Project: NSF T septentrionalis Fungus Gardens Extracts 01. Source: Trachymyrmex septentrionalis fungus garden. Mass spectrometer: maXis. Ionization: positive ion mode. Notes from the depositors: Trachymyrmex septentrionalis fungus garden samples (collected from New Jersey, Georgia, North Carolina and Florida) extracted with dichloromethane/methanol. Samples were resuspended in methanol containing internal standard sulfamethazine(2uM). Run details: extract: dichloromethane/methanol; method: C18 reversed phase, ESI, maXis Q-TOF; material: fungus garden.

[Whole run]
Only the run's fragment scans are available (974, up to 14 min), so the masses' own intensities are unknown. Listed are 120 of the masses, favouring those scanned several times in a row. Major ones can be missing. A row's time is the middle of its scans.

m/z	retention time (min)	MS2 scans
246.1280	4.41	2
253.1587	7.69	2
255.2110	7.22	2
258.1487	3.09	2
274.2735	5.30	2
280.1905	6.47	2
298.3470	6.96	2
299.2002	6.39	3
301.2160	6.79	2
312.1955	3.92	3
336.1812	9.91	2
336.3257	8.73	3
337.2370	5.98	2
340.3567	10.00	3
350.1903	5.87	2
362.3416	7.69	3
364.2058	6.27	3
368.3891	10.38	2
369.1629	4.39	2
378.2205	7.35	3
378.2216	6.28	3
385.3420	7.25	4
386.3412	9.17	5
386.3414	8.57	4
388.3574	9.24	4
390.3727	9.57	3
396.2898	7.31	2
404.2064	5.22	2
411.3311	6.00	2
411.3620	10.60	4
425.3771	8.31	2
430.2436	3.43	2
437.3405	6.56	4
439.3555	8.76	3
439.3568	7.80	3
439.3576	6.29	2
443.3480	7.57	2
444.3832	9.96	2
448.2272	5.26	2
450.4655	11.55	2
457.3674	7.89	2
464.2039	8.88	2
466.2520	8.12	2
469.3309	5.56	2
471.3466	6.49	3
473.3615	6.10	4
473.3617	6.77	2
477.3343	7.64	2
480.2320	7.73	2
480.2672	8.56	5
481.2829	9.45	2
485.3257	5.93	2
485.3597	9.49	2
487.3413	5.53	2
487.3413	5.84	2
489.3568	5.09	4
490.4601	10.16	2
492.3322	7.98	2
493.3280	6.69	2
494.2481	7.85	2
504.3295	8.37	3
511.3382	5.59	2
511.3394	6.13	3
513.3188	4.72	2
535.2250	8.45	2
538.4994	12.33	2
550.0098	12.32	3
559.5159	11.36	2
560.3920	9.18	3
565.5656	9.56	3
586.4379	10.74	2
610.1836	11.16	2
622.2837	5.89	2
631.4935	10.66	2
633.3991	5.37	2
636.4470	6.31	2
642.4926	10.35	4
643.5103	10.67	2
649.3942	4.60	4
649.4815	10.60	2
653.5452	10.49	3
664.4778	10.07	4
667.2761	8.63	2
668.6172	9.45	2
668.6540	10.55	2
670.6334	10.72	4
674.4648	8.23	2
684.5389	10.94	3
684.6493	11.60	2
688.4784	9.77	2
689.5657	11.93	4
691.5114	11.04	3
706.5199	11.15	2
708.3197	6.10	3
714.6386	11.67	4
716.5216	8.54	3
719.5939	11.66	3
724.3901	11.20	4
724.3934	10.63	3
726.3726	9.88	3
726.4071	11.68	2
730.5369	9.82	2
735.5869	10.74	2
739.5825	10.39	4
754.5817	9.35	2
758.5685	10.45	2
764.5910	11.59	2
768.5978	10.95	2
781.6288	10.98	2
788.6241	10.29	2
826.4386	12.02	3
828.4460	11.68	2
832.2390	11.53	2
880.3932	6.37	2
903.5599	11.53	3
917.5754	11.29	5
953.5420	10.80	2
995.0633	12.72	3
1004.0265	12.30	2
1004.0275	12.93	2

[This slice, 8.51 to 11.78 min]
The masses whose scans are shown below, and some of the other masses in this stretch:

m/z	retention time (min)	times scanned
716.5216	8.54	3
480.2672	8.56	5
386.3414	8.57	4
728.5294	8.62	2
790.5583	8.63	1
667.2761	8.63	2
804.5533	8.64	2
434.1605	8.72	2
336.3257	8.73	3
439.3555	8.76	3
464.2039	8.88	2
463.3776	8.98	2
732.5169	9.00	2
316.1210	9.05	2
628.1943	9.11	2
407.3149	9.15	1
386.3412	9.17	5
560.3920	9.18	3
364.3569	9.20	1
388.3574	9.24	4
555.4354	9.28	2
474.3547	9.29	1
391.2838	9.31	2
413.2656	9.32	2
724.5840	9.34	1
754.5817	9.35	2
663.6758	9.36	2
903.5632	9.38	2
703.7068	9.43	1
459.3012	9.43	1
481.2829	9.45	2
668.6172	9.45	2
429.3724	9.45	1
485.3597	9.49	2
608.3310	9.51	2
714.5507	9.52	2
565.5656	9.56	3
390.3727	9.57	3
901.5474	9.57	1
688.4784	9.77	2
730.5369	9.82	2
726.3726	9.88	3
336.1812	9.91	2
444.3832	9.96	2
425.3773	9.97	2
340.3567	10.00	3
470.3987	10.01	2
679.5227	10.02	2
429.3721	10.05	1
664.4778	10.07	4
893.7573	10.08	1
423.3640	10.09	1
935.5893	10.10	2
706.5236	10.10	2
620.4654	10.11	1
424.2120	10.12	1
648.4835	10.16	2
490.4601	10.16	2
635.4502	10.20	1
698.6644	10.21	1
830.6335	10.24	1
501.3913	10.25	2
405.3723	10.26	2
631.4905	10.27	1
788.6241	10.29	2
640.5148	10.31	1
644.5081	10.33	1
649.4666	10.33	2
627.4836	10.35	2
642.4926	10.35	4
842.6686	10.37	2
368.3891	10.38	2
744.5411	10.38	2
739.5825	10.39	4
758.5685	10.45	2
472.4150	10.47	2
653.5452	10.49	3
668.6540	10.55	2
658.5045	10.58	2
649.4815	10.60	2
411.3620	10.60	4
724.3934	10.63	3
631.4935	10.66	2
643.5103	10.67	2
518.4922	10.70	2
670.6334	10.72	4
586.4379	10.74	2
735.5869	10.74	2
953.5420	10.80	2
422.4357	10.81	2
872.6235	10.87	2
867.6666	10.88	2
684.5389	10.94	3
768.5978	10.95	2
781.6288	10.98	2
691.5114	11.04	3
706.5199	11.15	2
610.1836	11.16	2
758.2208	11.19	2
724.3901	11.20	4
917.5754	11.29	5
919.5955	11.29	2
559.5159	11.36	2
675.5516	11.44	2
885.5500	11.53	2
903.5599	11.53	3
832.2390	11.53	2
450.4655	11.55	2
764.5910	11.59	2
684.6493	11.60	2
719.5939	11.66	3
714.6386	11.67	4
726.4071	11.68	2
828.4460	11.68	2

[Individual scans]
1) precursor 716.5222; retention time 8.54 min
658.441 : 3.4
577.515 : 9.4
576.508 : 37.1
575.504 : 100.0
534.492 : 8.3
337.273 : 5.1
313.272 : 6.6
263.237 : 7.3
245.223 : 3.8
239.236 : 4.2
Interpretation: Lipid: PE 34:2 (C39H74NO8P, [M+H]+). Only the total of carbons and double bonds is known.
Assigned peaks: 575.504 = C37H67O4+ (loss of C2H8NO4P) | 337.273 = C21H37O3+ | 263.237 = C18H31O+ | 239.236 = C16H31O+

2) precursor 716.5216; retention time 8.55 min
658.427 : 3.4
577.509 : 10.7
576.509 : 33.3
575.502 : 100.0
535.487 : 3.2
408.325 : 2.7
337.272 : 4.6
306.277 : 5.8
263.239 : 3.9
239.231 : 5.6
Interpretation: phosphatidylethanolamine; PE 34:2; C39H74NO8P; [M+H]+.
Assigned peaks: 576.509 = C33H71NO4P+ (loss of C6H4O4) | 575.502 = C37H67O4+ (loss of C2H8NO4P) | 337.272 = C21H37O3+

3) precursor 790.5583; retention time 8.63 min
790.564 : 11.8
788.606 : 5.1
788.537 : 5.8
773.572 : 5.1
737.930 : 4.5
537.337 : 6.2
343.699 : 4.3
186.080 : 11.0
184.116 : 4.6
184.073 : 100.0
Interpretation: Ion formula C42H81NO10P+; adduct and structure open. Class: Glycerophospholipids.
Assigned peaks: 790.564 = precursor | 184.073 = C5H15NO4P+

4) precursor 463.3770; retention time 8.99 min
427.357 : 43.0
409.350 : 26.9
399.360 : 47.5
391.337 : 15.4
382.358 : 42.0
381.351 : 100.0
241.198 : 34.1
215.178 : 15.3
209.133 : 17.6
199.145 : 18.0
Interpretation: Ion formula C29H51O4+; adduct and structure open.
Assigned peaks: 427.357 = C29H47O2+ (loss of 2 H2O) | 399.360 = C28H47O+ (loss of CH2O2 + H2O) | 391.337 = C29H43+ | 382.358 = C28H46+• | 381.351 = C28H45+ | 209.133 = C16H17+

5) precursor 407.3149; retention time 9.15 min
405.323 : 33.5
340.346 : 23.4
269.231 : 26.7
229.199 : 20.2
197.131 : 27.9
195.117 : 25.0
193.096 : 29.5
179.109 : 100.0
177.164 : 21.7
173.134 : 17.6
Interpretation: Ion formula probably C25H43O4+. Much of the strong signal is not assigned to this ion.

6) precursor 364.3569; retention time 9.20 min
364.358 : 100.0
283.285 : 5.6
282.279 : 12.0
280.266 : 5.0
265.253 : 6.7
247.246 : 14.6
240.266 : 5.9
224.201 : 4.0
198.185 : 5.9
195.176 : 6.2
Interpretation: Ion formula probably C24H46NO+. This scan alone may not settle the call.

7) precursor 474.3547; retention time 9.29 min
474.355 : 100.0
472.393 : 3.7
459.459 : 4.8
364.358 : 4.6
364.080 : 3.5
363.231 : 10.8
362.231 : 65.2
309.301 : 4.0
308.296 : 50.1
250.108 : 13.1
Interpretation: Ion formula probably C29H48NO4+. This scan alone may not settle the call.
Assigned peaks: 474.355 = precursor | 362.231 = C21H32NO4+ (loss of C8H16) | 308.296 = C20H38NO+ (loss of C9H10O3) | 250.108 = C13H16NO4+

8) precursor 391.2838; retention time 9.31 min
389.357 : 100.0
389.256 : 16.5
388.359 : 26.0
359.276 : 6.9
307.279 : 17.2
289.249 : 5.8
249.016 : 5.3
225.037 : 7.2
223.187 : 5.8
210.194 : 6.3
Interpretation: Ion formula probably C24H39O4+. This scan alone may not settle the call. Much of the strong signal is not assigned to this ion.

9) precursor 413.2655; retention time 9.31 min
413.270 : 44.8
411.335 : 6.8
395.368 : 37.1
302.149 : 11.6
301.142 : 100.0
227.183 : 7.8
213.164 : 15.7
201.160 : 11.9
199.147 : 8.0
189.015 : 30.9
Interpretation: Tentatively Dioctyl Phthalate, CCCCCCCCOC(=O)c1ccccc1C(=O)OCCCCCCCC or a related isomer (C24H38O4, [M+Na]+). Class: Benzene and substituted derivatives.
Assigned peaks: 413.270 = precursor | 302.149 = C16H23NaO4+• | 301.142 = C16H22NaO4+ (loss of C8H16) | 213.164 = C16H21+ | 199.147 = C15H19+ | 189.015 = C8H6NaO4+
Possible structures for C24H38O4 [M+Na]+ (probability): Dioctyl Phthalate, CCCCCCCCOC(=O)c1ccccc1C(=O)OCCCCCCCC: 32% | Diisooctyl phthalate, CC(C)CCCCCOC(=O)c1ccccc1C(=O)OCCCCCC(C)C: 8% | not listed: 60%

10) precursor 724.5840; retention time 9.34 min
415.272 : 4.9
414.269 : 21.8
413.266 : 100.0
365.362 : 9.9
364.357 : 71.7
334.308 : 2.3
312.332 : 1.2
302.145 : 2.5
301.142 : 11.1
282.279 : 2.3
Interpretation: Likely formula C44H79NO5 ([M+Na]+, ion C44H79NNaO5+). This scan alone may not settle the call.
Assigned peaks: 413.266 = C24H38NaO4+ | 364.357 = C24H46NO+
Possible structures for C44H79NO5 [M+Na]+ (probability): Aramchol, CCCCCCCCCCCCCCCCCCCC(=O)NC1CCC2(C)C(C1)CC(O)C1C2CC(O)C2(C)C(C(C)CCC(=O)O)CCC12: 36% | not listed: 64%

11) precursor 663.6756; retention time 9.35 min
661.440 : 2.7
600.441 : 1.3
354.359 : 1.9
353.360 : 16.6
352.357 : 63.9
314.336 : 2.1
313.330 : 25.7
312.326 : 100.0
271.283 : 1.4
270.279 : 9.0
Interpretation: Ion formula probably C43H87N2O2+.
Assigned peaks: 352.357 = C23H46NO+ | 312.326 = C20H42NO+ | 270.279 = C17H36NO+

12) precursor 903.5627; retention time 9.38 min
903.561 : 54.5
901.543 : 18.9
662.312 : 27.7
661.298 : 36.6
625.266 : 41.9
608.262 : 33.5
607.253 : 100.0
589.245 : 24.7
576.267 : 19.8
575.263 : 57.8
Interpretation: Likely formula C55H74N4O7 ([M+H]+, ion C55H75N4O7+).
Assigned peaks: 903.561 = precursor | 662.312 = C41H44NO7+ | 625.266 = C35H37N4O7+ | 608.262 = C37H38NO7+ | 607.253 = C35H35N4O6+ | 589.245 = C35H33N4O5+ | 575.263 = C35H35N4O4+

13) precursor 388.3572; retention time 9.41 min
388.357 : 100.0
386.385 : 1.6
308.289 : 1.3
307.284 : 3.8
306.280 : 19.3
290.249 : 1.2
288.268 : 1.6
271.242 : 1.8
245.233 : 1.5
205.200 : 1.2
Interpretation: Ion formula probably C26H46NO+.
Assigned peaks: 388.357 = precursor | 306.280 = C20H36NO+ (loss of C6H10) | 288.268 = C20H34N+ (loss of C6H12O) | 271.242 = C20H31+ (loss of C6H15NO)
Possible structures for C26H45NO [M+H]+ (probability): C=CCCCCCCCN(C(=O)C1CCCC2CCCCC21)C1CCCCC1: 6% | CC(C)C1CCC2C(CCC3C(C)(C(=O)NC4CCCCC4)CCCC23C)C1: 4% | not listed: 90%

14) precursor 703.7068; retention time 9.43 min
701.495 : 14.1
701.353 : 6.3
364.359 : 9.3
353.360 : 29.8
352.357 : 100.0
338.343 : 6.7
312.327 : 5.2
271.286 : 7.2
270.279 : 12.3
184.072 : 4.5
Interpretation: Possibly a dimer of the ion at 352.357. Tentative formulas, best first: C46H91N2O2+, score 0.25.

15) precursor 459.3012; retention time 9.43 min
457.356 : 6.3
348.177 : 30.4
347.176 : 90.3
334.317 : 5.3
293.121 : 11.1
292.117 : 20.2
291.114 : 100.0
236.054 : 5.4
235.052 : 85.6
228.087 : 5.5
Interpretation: Ion formula probably C28H44O3P+. This scan alone may not settle the call.
Assigned peaks: 347.176 = C20H28O3P+ (loss of C8H16) | 291.114 = C16H20O3P+ (loss of C12H24) | 235.052 = C12H12O3P+

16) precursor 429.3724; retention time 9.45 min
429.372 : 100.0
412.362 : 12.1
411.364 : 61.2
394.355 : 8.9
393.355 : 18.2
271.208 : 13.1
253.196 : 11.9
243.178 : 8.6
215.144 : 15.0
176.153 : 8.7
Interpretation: Ion formula C29H49O2+; adduct and structure open.

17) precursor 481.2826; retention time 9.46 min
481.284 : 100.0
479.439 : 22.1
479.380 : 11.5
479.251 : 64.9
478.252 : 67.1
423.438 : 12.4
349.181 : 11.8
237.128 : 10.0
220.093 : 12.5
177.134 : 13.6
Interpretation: Ion formula probably C28H43NaO3P+. Another ion of the same compound would help confirm this. Much of the strong signal is not assigned to this ion.

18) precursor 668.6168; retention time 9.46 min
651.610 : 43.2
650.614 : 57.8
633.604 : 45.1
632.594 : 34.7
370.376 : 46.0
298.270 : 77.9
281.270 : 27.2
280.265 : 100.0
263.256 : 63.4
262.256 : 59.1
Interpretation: Ion formula probably C41H82NO5+. Much of the strong signal is not assigned to this ion.

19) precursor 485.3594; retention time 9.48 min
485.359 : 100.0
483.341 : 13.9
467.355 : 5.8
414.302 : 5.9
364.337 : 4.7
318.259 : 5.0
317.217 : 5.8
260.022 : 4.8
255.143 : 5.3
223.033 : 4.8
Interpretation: Ion formula probably C29H50NaO4+. Another ion of the same compound would help confirm this.

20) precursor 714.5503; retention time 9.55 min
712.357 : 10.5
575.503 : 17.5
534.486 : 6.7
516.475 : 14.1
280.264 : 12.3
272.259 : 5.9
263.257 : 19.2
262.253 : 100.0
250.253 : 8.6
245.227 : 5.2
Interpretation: Tentatively the lipid HexCer 34:2;O3 (C40H75NO9, [M+H]+).
Assigned peaks: 575.503 = C37H67O4+ (loss of C3H9NO5) | 534.486 = C34H64NO3+ (loss of C6H12O6) | 280.264 = C18H34NO+ | 272.259 = C16H34NO2+ | 262.253 = C18H32N+ | 250.253 = C17H32N+ | 245.227 = C18H29+

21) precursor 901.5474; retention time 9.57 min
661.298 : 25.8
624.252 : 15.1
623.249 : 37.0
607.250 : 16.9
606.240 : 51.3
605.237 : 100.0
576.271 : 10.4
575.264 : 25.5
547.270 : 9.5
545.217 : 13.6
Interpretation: Likely formula C55H72N4O7 ([M+H]+, ion C55H73N4O7+). Class: Tetrapyrroles and derivatives.
Assigned peaks: 661.298 = C39H41N4O6+ | 623.249 = C35H35N4O7+ | 605.237 = C35H33N4O6+ | 576.271 = C32H38N3O7+ | 575.264 = C35H35N4O4+ | 545.217 = C33H29N4O4+
Possible structures for C55H72N4O7 [M+H]+ (probability): C=Cc1c(C)c2cc3nc(c4c5[nH]c(cc6nc(cc1[nH]2)C(C=O)=C6CC)c(C)c5C(=O)C4(O)C(=O)OC)C(CCC(=O)OCC=C(C)CCCC(C)CCCC(C)CCCC(C)C)C3C: 27% | C=CC1=C(C)C2=NC1=CC1=NC(=CC3=NC4=C(C5=NC(=C2)C(C)C5CCC(=O)OCC=C(C)CCCC(C)CCCC(C)CCCC(C)C)C2(C(=O)OC)OOC2(O)C4=C3C)C(CC)=C1C: 4% | not listed: 69%

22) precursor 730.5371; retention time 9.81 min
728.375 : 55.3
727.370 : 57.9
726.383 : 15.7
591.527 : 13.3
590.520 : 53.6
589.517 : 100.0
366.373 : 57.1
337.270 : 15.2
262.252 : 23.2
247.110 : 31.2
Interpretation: [M+H]+ of PE 35:2, C40H76NO8P (rule-based lipid annotation). Only the total of carbons and double bonds is known.
Assigned peaks: 589.517 = C38H69O4+ (loss of C2H8NO4P) | 366.373 = C24H48NO+ | 262.252 = C18H32N+ | 247.110 = C11H20O4P+

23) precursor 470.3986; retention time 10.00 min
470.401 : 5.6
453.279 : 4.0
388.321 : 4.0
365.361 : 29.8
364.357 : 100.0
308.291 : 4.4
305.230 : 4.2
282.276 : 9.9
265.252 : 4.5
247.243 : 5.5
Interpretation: Tentative formulas, best first: C31H52NO2+, score 0.74. If right, neutral C31H51NO2, [M+H]+. Under C31H52NO2+: peaks explained: 388.321 C25H42NO2+, 364.357 C24H46NO+, 265.252 C18H33O+.

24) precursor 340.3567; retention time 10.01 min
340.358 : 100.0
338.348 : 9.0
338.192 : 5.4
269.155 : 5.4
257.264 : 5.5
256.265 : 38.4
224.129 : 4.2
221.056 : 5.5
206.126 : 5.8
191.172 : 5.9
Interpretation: Ion formula C22H46NO+; adduct and structure open. This scan alone may not settle the call.

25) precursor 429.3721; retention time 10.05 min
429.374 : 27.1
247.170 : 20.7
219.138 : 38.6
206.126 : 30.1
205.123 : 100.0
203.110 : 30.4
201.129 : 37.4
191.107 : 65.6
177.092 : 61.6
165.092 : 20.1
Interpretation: Ion formula C29H49O2+; adduct and structure open. This scan alone may not settle the call.

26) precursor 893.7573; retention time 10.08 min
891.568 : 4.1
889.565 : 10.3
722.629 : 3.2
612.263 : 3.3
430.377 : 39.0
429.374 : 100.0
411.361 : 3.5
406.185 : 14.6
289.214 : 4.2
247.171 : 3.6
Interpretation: Ion formula probably C58H101O6+.
Assigned peaks: 429.374 = C29H49O2+

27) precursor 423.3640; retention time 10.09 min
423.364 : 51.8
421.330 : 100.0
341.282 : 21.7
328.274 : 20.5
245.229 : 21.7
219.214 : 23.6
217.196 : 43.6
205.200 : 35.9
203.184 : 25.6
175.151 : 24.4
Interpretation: Ion formula probably C30H47O+. This scan alone may not settle the call. Much of the strong signal is not assigned to this ion.

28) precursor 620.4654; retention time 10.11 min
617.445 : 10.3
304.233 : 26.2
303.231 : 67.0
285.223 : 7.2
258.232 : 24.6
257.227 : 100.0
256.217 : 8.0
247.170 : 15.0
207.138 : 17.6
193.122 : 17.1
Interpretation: Ion formula probably C40H62NO4+.
Assigned peaks: 303.231 = C20H31O2+ | 257.227 = C19H29+ | 247.170 = C16H23O2+ | 207.138 = C13H19O2+ | 193.122 = C12H17O2+

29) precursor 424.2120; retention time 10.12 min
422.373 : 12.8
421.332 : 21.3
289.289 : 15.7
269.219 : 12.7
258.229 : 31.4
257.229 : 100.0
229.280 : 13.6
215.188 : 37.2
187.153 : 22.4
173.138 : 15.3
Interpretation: Ion formula probably C25H30NO5+. This scan alone may not settle the call. Much of the strong signal is not assigned to this ion.

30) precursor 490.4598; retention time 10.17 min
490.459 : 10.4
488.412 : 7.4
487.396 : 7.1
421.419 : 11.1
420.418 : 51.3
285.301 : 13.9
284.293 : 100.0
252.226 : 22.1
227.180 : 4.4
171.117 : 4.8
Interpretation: Ion formula probably C32H60NO2+. This scan alone may not settle the call.
Assigned peaks: 490.459 = precursor | 420.418 = C28H54NO+ (loss of C4H6O) | 284.293 = C18H38NO+ | 227.180 = C17H23+ | 171.117 = C13H15+

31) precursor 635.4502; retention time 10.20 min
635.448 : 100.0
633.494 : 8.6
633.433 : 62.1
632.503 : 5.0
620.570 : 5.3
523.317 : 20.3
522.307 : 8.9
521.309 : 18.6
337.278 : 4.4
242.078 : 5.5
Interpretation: Ion formula probably C35H64NaO8+. Another ion of the same compound would help confirm this.

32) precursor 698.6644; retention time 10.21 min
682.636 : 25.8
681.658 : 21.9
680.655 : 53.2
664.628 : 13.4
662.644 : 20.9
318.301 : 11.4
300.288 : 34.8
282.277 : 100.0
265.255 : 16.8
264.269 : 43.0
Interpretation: Ion formula C43H88NO5+; adduct and structure open.
Assigned peaks: 682.636 = C42H84NO5+ (loss of CH4) | 680.655 = C43H86NO4+ (loss of H2O) | 662.644 = C43H84NO3+ (loss of 2 H2O) | 318.301 = C18H40NO3+ | 300.288 = C18H38NO2+ | 264.269 = C18H34N+

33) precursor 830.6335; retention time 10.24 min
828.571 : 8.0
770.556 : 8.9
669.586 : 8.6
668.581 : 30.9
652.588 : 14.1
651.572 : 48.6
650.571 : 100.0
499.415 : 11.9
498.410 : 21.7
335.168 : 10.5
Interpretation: Ion formula probably C46H88NO11+.
Assigned peaks: 668.581 = C40H78NO6+ (loss of C6H10O5) | 652.588 = C40H78NO5+ (loss of C6H10O6) | 650.571 = C40H76NO5+ (loss of C6H12O6)
Possible structures for C46H87NO11 [M+H]+ (probability): CCCCCCCCCCCCC=CCCCCC(O)C(OC(C)=O)C(COC1OC(CO)C(O)C(O)C1O)NC(=O)C(O)CCCCCCCCCCCCCC: 13% | not listed: 87%

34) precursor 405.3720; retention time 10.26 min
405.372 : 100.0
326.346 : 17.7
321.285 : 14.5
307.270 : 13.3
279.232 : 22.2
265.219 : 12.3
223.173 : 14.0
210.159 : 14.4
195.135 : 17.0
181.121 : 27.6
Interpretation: Ion formula probably C27H49O2+.

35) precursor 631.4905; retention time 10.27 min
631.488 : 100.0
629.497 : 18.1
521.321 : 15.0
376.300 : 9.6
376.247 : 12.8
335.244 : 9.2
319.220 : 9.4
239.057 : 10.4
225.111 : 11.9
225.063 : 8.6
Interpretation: Ion formula probably C37H68NaO6+. Another ion of the same compound would help confirm this.

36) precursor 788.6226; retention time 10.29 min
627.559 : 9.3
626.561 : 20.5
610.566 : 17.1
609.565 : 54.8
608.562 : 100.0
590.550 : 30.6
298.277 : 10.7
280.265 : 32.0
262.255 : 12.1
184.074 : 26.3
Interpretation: Ion formula C44H86NO10+; adduct and structure open. This scan alone may not settle the call.

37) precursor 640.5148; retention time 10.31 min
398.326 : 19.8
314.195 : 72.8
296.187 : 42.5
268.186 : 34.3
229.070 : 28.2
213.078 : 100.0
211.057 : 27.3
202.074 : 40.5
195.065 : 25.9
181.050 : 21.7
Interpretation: Ion formula probably C37H70NO7+.

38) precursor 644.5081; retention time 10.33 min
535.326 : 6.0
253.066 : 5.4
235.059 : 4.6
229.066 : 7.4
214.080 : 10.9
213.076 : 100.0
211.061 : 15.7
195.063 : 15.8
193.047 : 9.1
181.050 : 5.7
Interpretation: Ion formula probably C36H70NO8+. This scan alone may not settle the call.
Assigned peaks: 213.076 = C10H13O5+ | 181.050 = C9H9O4+

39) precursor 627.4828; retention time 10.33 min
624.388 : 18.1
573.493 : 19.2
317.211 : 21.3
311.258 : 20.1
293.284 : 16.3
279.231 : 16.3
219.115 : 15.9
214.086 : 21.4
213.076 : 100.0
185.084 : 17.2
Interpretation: Ion formula probably C36H67O8+. Another ion of the same compound would help confirm this. Much of the strong signal is not assigned to this ion.

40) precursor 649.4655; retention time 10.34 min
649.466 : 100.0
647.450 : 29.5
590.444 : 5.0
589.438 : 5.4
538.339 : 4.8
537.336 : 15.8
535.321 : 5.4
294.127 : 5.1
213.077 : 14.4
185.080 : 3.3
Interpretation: Ion formula probably C36H66NaO8+. Another ion of the same compound would help confirm this.

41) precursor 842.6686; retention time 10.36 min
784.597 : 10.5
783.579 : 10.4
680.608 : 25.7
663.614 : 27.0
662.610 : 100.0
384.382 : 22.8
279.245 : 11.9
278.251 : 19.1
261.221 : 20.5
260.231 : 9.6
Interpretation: Likely formula C48H91NO10 ([M+H]+, ion C48H92NO10+).
Assigned peaks: 680.608 = C46H80O3+• | 662.610 = C42H80NO4+ (loss of C6H12O6) | 384.382 = C24H50NO2+ | 261.221 = C18H29O+

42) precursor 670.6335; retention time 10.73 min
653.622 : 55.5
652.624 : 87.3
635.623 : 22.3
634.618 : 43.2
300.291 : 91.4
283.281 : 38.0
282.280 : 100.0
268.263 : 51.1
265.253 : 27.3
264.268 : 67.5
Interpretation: Likely formula C41H83NO5 ([M+H]+, ion C41H84NO5+).
Assigned peaks: 652.624 = C41H82NO4+ (loss of H2O) | 300.291 = C18H38NO2+ | 282.280 = C18H36NO+ | 268.263 = C17H34NO+ | 265.253 = C18H33O+ | 264.268 = C18H34N+

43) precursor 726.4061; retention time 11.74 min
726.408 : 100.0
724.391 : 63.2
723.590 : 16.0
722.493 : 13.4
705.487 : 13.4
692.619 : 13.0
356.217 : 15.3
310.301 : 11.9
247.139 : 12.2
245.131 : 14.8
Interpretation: Level 4: C40H49F2N9O2 | [M+H]+.

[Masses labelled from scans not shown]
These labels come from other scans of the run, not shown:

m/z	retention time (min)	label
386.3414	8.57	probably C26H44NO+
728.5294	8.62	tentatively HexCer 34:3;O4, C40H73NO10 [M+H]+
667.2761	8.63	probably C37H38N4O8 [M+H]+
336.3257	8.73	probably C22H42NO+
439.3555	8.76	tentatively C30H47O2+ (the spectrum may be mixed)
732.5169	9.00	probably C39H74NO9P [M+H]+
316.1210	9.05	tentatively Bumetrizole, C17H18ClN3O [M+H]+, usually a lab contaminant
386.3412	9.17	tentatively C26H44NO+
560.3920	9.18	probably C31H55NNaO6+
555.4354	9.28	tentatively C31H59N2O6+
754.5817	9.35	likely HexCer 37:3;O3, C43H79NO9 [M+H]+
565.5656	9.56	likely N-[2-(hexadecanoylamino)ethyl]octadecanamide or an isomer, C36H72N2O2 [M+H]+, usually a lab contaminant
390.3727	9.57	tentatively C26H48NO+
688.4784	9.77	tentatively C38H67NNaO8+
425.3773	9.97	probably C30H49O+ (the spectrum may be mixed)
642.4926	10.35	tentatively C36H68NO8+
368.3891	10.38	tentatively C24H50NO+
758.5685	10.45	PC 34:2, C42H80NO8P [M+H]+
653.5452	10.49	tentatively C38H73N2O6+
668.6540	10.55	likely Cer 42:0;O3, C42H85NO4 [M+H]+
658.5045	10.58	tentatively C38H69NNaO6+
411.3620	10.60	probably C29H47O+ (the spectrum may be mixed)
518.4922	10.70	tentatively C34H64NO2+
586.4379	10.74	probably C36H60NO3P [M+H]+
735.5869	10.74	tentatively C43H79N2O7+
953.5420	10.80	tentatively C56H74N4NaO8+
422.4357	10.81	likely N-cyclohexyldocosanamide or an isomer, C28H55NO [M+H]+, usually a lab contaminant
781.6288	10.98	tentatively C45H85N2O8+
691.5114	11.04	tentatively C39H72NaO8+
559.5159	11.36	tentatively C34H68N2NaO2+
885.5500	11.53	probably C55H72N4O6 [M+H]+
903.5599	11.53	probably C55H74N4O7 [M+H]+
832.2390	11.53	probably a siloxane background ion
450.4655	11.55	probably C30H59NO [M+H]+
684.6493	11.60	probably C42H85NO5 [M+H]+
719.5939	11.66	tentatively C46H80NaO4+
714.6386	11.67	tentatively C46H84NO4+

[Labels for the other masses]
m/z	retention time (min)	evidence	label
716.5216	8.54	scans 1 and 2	PE 34:2, C39H74NO8P [M+H]+
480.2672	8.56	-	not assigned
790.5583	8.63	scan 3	C42H81NO10P+
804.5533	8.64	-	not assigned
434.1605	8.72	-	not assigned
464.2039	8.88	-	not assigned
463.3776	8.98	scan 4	C29H51O4+
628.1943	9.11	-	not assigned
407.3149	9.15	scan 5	tentatively C25H43O4+ (the spectrum may be mixed)
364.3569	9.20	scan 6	tentatively C24H46NO+
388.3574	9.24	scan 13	tentatively C26H46NO+
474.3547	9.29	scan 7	tentatively C29H48NO4+
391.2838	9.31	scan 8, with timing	probably [M+H]+ of the molecule that gives 413.2656 (tentatively Dioctyl Phthalate or an isomer), usually a lab contaminant
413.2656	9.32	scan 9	tentatively Dioctyl Phthalate or an isomer, C24H38O4 [M+Na]+, usually a lab contaminant
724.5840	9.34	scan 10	probably C44H79NO5 [M+Na]+
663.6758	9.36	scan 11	tentatively C43H87N2O2+
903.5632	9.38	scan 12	probably C55H74N4O7 [M+H]+
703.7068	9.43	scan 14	not assigned
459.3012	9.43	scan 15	tentatively C28H44O3P+
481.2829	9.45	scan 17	tentatively C28H43NaO3P+ (the spectrum may be mixed)
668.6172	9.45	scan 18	tentatively C41H82NO5+ (the spectrum may be mixed)
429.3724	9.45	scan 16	probably C29H49O2+
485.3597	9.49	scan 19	tentatively C29H50NaO4+
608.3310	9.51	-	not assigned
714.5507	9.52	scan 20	tentatively HexCer 34:2;O3, C40H75NO9 [M+H]+
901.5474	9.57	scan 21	probably C55H72N4O7 [M+H]+
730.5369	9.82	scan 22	PE 35:2, C40H76NO8P [M+H]+
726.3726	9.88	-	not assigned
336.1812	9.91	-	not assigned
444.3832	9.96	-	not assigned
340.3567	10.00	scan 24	probably C22H46NO+
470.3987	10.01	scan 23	not assigned
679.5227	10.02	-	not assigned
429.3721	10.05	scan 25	probably C29H49O2+
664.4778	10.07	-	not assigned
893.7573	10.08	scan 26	tentatively C58H101O6+
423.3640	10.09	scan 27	tentatively C30H47O+ (the spectrum may be mixed)
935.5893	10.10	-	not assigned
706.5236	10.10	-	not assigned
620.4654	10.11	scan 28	tentatively C40H62NO4+
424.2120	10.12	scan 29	tentatively C25H30NO5+ (the spectrum may be mixed)
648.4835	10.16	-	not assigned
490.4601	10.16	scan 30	tentatively C32H60NO2+
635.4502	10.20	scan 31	tentatively C35H64NaO8+
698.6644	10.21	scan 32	C43H88NO5+
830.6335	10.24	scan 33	tentatively C46H88NO11+
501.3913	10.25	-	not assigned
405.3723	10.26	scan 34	tentatively C27H49O2+
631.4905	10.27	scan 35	tentatively C37H68NaO6+
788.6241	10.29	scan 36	probably C44H86NO10+
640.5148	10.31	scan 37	tentatively C37H70NO7+
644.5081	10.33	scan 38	tentatively C36H70NO8+
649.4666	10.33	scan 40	tentatively C36H66NaO8+
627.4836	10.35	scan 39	tentatively C36H67O8+ (the spectrum may be mixed)
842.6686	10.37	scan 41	probably C48H91NO10 [M+H]+
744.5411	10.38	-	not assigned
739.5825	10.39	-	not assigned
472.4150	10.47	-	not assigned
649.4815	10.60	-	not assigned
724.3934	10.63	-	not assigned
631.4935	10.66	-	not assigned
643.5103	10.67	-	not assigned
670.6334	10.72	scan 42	probably C41H83NO5 [M+H]+
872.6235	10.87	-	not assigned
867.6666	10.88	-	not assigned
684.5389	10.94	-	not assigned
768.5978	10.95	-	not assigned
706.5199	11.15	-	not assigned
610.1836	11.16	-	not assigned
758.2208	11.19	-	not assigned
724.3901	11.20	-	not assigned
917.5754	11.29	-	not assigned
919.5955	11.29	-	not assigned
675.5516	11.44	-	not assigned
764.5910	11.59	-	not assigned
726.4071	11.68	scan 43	probably C40H49F2N9O2 [M+H]+
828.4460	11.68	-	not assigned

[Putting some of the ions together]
- At 9.32 min, 2 masses probably come from one molecule, tentatively Dioctyl Phthalate or an isomer (C24H38O4), usually a lab contaminant: 413.2656 [M+Na]+ and 391.2838 [M+H]+.